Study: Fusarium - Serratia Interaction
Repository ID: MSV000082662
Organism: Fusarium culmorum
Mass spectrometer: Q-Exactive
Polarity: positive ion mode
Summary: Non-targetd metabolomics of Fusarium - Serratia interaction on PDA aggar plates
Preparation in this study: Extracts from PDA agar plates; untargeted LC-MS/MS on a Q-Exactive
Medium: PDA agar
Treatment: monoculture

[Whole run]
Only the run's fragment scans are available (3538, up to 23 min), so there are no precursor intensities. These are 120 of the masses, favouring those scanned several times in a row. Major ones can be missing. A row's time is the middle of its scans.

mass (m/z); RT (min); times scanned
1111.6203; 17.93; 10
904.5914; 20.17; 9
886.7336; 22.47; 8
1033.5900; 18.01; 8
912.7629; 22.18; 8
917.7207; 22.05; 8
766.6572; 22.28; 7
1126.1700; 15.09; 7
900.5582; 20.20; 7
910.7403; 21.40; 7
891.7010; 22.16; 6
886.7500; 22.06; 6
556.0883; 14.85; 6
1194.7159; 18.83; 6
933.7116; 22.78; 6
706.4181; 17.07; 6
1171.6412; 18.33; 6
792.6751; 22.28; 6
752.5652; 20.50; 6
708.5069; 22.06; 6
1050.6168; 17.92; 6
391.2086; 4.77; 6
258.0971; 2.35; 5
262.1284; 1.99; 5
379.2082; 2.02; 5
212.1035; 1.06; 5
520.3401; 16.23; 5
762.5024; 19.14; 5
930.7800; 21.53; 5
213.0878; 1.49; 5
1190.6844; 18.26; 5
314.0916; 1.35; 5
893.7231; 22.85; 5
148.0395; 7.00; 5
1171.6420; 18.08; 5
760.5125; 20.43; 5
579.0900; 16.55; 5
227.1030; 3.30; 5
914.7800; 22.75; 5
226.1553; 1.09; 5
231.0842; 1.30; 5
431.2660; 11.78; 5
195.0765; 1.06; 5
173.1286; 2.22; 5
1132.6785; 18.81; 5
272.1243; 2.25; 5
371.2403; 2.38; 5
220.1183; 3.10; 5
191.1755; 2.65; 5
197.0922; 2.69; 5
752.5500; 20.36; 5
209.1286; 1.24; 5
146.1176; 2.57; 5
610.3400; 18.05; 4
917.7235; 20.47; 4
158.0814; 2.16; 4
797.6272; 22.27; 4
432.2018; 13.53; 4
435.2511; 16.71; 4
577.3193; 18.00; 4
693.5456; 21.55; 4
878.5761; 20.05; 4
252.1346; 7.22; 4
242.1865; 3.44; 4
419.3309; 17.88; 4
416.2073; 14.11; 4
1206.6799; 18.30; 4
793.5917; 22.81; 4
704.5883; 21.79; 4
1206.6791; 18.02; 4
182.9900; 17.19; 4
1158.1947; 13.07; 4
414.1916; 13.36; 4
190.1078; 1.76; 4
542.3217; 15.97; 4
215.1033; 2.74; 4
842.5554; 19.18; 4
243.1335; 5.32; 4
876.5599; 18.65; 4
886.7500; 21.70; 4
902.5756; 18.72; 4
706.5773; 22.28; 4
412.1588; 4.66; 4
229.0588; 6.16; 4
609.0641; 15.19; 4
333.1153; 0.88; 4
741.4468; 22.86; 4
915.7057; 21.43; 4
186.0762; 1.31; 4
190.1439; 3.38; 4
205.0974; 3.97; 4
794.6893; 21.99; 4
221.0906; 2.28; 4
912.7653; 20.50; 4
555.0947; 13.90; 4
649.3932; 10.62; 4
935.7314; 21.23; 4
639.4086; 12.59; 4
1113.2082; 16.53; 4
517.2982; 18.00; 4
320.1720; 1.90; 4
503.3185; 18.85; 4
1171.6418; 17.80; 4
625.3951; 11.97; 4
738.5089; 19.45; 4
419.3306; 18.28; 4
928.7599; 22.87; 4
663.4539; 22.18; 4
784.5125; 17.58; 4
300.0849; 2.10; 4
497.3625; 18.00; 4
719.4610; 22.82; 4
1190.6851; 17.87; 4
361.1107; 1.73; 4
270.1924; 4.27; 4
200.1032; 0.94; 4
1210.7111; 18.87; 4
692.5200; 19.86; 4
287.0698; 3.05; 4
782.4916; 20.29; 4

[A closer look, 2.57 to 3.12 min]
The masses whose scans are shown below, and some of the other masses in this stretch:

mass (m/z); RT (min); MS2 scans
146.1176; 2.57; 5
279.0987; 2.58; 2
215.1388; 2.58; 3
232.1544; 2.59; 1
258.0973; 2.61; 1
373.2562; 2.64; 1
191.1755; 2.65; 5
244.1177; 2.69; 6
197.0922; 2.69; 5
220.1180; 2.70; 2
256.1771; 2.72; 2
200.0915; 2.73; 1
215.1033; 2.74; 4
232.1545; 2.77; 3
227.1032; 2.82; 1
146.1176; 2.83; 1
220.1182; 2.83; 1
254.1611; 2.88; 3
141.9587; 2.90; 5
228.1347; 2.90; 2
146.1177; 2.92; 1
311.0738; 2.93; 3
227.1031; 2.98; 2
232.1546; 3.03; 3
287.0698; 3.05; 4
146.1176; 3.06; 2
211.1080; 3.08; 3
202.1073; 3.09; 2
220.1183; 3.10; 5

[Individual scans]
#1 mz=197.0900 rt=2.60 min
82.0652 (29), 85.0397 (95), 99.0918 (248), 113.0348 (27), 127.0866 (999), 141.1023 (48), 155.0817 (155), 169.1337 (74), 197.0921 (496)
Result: Likely formula C9H12N2O3 ([M+H]+, ion C9H13N2O3+). (p = 0.88).
Assigned peaks:
  m/z 85.0397 C3H5N2O+
  m/z 99.0918 C5H11N2+ (loss of C4H2O3)
  m/z 127.0866 C6H11N2O+ (loss of C3H2O2)
  m/z 141.1023 C7H13N2O+ (loss of C2O2)
  m/z 155.0817 C7H11N2O2+ (loss of C2H2O)
  m/z 197.0921 C9H13N2O3+ precursor

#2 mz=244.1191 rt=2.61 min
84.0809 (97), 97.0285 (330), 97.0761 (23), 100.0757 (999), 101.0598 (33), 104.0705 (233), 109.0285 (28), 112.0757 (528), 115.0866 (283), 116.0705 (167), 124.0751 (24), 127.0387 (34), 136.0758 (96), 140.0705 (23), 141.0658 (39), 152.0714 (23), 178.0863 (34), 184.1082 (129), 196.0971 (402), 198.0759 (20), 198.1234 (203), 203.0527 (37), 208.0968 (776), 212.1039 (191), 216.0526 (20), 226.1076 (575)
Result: Neutral losses: H2O to 226.1076, 2 H2O to 208.0968, C5H8O4 to 112.0757. Candidate ion formulas, none certain: C11H18NO5+ 0.71. Top candidate: [M+H]+ of C11H17NO5. Under C11H18NO5+: peaks explained: 226.1076 C11H16NO4+, 208.0968 C11H14NO3+, 196.0971 C10H14NO3+, 136.0758 C8H10NO+, 116.0705 C5H10NO2+, 112.0757 C6H10NO+, 104.0705 C4H10NO2+, 100.0757 C5H10NO+, 97.0285 C5H5O2+, 84.0809 C5H10N+.

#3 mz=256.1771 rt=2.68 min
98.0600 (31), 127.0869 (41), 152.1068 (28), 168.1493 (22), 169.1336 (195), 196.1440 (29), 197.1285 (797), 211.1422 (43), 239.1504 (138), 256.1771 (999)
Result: Composition C11H22N5O2+; not identified further. (p = 1.00). Likely class: Carboxylic acids and derivatives.
Assigned peaks:
  m/z 127.0869 C6H11N2O+
  m/z 169.1336 C9H17N2O+ (loss of C2H5N3O)
  m/z 197.1285 C10H17N2O2+ (loss of CH5N3)
  m/z 239.1504 C11H19N4O2+ (loss of NH3)
  m/z 256.1771 C11H22N5O2+ precursor

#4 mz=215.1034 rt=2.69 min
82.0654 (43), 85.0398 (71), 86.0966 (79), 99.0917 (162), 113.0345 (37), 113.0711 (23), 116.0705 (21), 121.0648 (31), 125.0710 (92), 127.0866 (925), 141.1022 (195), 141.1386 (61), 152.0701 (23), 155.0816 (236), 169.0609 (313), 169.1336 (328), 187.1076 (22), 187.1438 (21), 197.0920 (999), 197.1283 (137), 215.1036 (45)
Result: Likely formula C9H14N2O4 ([M+H]+, ion C9H15N2O4+). (p = 0.93).
Candidates for C9H14N2O4 [M+H]+, with the chance of each:
  Cairomycin A, CC(C)C1NC(=O)C(CC(=O)O)NC1=O 0.16
  not listed 0.84
Assigned peaks:
  m/z 82.0654 C5H8N+
  m/z 85.0398 C3H5N2O+
  m/z 86.0966 C5H12N+
  m/z 99.0917 C5H11N2+
  m/z 125.0710 C6H9N2O+ (loss of C3H6O3)
  m/z 127.0866 C6H11N2O+ (loss of C3H4O3)
  m/z 141.1022 C7H13N2O+ (loss of C2H2O3)
  m/z 155.0816 C7H11N2O2+ (loss of C2H4O2)
  m/z 169.0609 C7H9N2O3+ (loss of C2H6O)
  m/z 197.0920 C9H13N2O3+ (loss of H2O)
  m/z 215.1036 C9H15N2O4+ precursor

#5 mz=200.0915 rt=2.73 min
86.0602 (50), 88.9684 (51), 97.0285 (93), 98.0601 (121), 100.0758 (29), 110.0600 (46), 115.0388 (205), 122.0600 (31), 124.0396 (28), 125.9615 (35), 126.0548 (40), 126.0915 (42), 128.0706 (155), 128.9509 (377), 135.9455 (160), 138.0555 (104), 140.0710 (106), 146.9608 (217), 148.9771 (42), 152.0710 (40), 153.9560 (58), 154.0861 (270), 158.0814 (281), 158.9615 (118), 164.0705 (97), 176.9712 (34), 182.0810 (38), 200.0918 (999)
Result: Composition C9H14NO4+; not identified further. (p = 0.96).
Assigned peaks:
  m/z 86.0602 C4H8NO+
  m/z 97.0285 C5H5O2+
  m/z 98.0601 C5H8NO+
  m/z 100.0758 C5H10NO+
  m/z 110.0600 C6H8NO+ (loss of C3H6O3)
  m/z 115.0388 C5H7O3+ (loss of C4H7NO)
  m/z 122.0600 C7H8NO+ (loss of C2H6O3)
  m/z 124.0396 C6H6NO2+ (loss of C3H8O2)
  m/z 126.0548 C6H8NO2+ (loss of C3H6O2)
  m/z 126.0915 C7H12NO+ (loss of C2H2O3)
  m/z 128.0706 C6H10NO2+ (loss of C3H4O2)
  m/z 138.0555 C7H8NO2+ (loss of C2H6O2)
  m/z 140.0710 C7H10NO2+ (loss of C2H4O2)
  m/z 152.0710 C8H10NO2+ (loss of CH4O2)
  m/z 154.0861 C8H12NO2+ (loss of CH2O2)
  m/z 158.0814 C7H12NO3+ (loss of C2H2O)
  m/z 164.0705 C9H10NO2+ (loss of 2 H2O)
  m/z 182.0810 C9H12NO3+ (loss of H2O)
  m/z 200.0918 C9H14NO4+ precursor

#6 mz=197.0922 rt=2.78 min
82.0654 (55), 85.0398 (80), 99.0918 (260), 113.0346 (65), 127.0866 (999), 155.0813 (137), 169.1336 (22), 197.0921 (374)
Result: Comes out with scan 4, and the two masses fit one molecule, C9H14N2O4, as [M+H]+ there and [M+H-H2O]+ here. That would make the ion C9H13N2O3+.
Assigned peaks:
  m/z 82.0654 C5H8N+
  m/z 85.0398 C3H5N2O+
  m/z 99.0918 C5H11N2+ (loss of C4H2O3)
  m/z 113.0346 C4H5N2O2+ (loss of C5H8O)
  m/z 127.0866 C6H11N2O+ (loss of C3H2O2)
  m/z 155.0813 C7H11N2O2+ (loss of C2H2O)
  m/z 197.0921 C9H13N2O3+ precursor

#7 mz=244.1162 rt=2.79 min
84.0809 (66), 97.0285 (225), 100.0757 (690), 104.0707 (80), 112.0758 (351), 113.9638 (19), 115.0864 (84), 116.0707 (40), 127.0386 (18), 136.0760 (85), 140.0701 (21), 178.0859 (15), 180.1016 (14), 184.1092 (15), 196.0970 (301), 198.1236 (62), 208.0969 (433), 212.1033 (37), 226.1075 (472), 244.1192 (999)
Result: Small ions: 116.0707 C5H10NO2+, 115.0864 C5H11N2O+, 104.0707 C4H10NO2+, 97.0285 C5H5O2+, 84.0809 C5H10N+.

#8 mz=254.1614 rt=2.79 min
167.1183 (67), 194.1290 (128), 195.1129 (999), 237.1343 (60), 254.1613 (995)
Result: Tentatively Verpacamide A, NC(N)=NCCCC1NC(=O)C2CCCN2C1=O or a related isomer (C11H19N5O2, [M+H]+). (p = 0.60). Likely class: Carboxylic acids and derivatives.
Assigned peaks:
  m/z 167.1183 C9H15N2O+ (loss of C2H5N3O)
  m/z 194.1290 C10H16N3O+ (loss of CH4N2O)
  m/z 195.1129 C10H15N2O2+ (loss of CH5N3)
  m/z 237.1343 C11H17N4O2+ (loss of NH3)
  m/z 254.1613 C11H20N5O2+ precursor

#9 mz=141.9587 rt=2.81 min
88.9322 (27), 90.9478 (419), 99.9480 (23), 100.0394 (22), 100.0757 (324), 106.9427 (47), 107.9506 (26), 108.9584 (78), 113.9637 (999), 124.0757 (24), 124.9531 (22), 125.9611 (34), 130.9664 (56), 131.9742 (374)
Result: Reads as iron adduct ion (FeC3H4NO2+). (p = 0.97)

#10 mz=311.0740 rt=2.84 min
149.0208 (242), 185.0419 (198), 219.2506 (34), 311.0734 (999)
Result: Likely formula C12H16O8 ([M+Na]+, ion C12H16NaO8+). (p = 0.88).
Assigned peaks:
  m/z 149.0208 C6H6NaO3+
  m/z 185.0419 C6H10NaO5+
  m/z 311.0734 C12H16NaO8+ precursor

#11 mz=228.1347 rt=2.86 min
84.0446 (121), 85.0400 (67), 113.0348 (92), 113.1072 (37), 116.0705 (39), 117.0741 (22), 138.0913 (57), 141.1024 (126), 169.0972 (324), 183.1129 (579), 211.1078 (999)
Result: Composition C10H18N3O3+; not identified further. (p = 0.99). Likely class: Carboxylic acids and derivatives.
Candidates for C10H17N3O3 [M+H]+, with the chance of each:
  CC(C)CC1NC(=O)C(CC(N)=O)NC1=O 0.17
  Cordycedipeptide A, CCC(C)C1NC(=O)C(CC(N)=O)NC1=O 0.15
  not listed 0.68
Assigned peaks:
  m/z 84.0446 C4H6NO+
  m/z 85.0400 C3H5N2O+
  m/z 113.0348 C4H5N2O2+
  m/z 138.0913 C8H12NO+ (loss of C2H6N2O2)
  m/z 141.1024 C7H13N2O+ (loss of C3H5NO2)
  m/z 169.0972 C8H13N2O2+ (loss of C2H5NO)
  m/z 183.1129 C9H15N2O2+ (loss of CH3NO)
  m/z 211.1078 C10H15N2O3+ (loss of NH3)

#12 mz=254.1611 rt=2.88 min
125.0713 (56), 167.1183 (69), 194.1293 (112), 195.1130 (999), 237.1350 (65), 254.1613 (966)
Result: Tentatively Verpacamide A, NC(N)=NCCCC1NC(=O)C2CCCN2C1=O or a related isomer (C11H19N5O2, [M+H]+). (p = 0.60). Likely class: Carboxylic acids and derivatives.
Assigned peaks:
  m/z 125.0713 C6H9N2O+
  m/z 167.1183 C9H15N2O+ (loss of C2H5N3O)
  m/z 194.1293 C10H16N3O+ (loss of CH4N2O)
  m/z 195.1130 C10H15N2O2+ (loss of CH5N3)
  m/z 237.1350 C11H17N4O2+ (loss of NH3)
  m/z 254.1613 C11H20N5O2+ precursor

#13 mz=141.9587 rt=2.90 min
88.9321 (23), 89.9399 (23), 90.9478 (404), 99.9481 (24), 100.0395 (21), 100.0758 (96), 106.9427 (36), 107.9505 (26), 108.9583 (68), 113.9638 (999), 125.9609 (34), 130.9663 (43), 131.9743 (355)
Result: Likely inorganic or metal-containing ion. (p = 0.80)

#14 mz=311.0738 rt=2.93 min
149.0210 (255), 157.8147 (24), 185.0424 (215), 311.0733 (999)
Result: Likely formula C12H16O8 ([M+Na]+, ion C12H16NaO8+). (p = 0.88).
Assigned peaks:
  m/z 149.0210 C6H6NaO3+
  m/z 185.0424 C6H10NaO5+
  m/z 311.0733 C12H16NaO8+ precursor

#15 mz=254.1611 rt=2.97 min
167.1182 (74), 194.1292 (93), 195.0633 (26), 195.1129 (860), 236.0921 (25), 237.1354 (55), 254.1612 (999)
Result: Tentatively Verpacamide A, NC(N)=NCCCC1NC(=O)C2CCCN2C1=O or a related isomer (C11H19N5O2, [M+H]+). (p = 0.60). Likely class: Carboxylic acids and derivatives.
Assigned peaks:
  m/z 167.1182 C9H15N2O+ (loss of C2H5N3O)
  m/z 194.1292 C10H16N3O+ (loss of CH4N2O)
  m/z 195.1129 C10H15N2O2+ (loss of CH5N3)
  m/z 237.1354 C11H17N4O2+ (loss of NH3)
  m/z 254.1612 C11H20N5O2+ precursor

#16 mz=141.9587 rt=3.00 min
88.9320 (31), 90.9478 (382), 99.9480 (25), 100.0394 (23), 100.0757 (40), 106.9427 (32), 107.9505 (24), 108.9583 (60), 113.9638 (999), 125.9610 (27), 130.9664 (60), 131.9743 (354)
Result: Likely inorganic or metal-containing ion. (p = 0.80)

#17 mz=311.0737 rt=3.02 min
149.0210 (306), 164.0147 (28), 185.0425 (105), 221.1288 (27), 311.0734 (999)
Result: Likely formula C12H16O8 ([M+Na]+, ion C12H16NaO8+). (p = 0.93).
Candidates for C12H16O8 [M+Na]+, with the chance of each:
  Cc1occc(=O)c1OC1OC(CO)C(O)C(O)C1O 0.38
  4-(beta-d-glucopyranosyloxy)-6-methyl-2h-pyran-2-one, Cc1cc(OC2OC(CO)C(O)C(O)C2O)cc(=O)o1 0.12
  Glucosylisomaltol, CC(=O)c1occc1OC1OC(CO)C(O)C(O)C1O 0.11
  not listed 0.39
Assigned peaks:
  m/z 149.0210 C6H6NaO3+
  m/z 185.0425 C6H10NaO5+
  m/z 311.0734 C12H16NaO8+ precursor

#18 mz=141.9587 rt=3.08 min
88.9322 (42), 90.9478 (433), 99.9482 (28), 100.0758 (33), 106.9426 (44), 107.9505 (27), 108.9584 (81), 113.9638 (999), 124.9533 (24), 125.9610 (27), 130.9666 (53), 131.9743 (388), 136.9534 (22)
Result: Likely inorganic or metal-containing ion. (p = 0.80)

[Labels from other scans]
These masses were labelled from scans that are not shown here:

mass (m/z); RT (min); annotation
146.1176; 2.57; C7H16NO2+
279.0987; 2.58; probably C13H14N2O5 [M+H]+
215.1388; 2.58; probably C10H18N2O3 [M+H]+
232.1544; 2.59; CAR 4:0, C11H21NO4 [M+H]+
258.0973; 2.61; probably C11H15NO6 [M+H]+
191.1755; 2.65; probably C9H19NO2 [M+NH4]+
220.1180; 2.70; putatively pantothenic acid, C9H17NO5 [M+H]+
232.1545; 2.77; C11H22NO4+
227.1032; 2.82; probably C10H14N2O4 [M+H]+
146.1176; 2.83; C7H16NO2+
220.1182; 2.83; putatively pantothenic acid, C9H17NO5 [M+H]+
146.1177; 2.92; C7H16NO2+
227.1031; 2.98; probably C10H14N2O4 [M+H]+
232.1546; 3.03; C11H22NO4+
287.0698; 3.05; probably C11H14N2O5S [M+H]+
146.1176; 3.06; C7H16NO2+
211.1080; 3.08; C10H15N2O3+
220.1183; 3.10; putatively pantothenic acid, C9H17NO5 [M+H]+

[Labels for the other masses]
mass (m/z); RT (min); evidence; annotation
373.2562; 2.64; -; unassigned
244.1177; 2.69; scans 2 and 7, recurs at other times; unassigned (perhaps background, or a peak's tail)
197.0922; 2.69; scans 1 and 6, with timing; probably [M+H-H2O]+ of the molecule that gives 215.1033 (C9H14N2O4)
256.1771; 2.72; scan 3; C11H22N5O2+
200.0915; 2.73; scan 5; C9H14NO4+
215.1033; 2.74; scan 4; probably C9H14N2O4 [M+H]+
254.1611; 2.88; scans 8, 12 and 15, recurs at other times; tentatively Verpacamide A or an isomer, C11H19N5O2 [M+H]+ (perhaps background, or a peak's tail)
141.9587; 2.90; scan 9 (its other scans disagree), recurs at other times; probably an iron adduct ion (perhaps background, or a peak's tail)
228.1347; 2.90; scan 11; C10H18N3O3+
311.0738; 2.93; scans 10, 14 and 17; probably C12H16O8 [M+Na]+
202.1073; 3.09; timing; probably [M+H-H2O]+ of the molecule that gives 220.1183 (putatively pantothenic acid)

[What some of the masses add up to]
- At 2.74 min, 2 masses probably come from one molecule, C9H14N2O4: 215.1033 [M+H]+ and 197.0922 [M+H-H2O]+.
- At 3.10 min, 2 masses probably come from one molecule, putatively pantothenic acid (C9H17NO5): 220.1183 [M+H]+ and 202.1073 [M+H-H2O]+.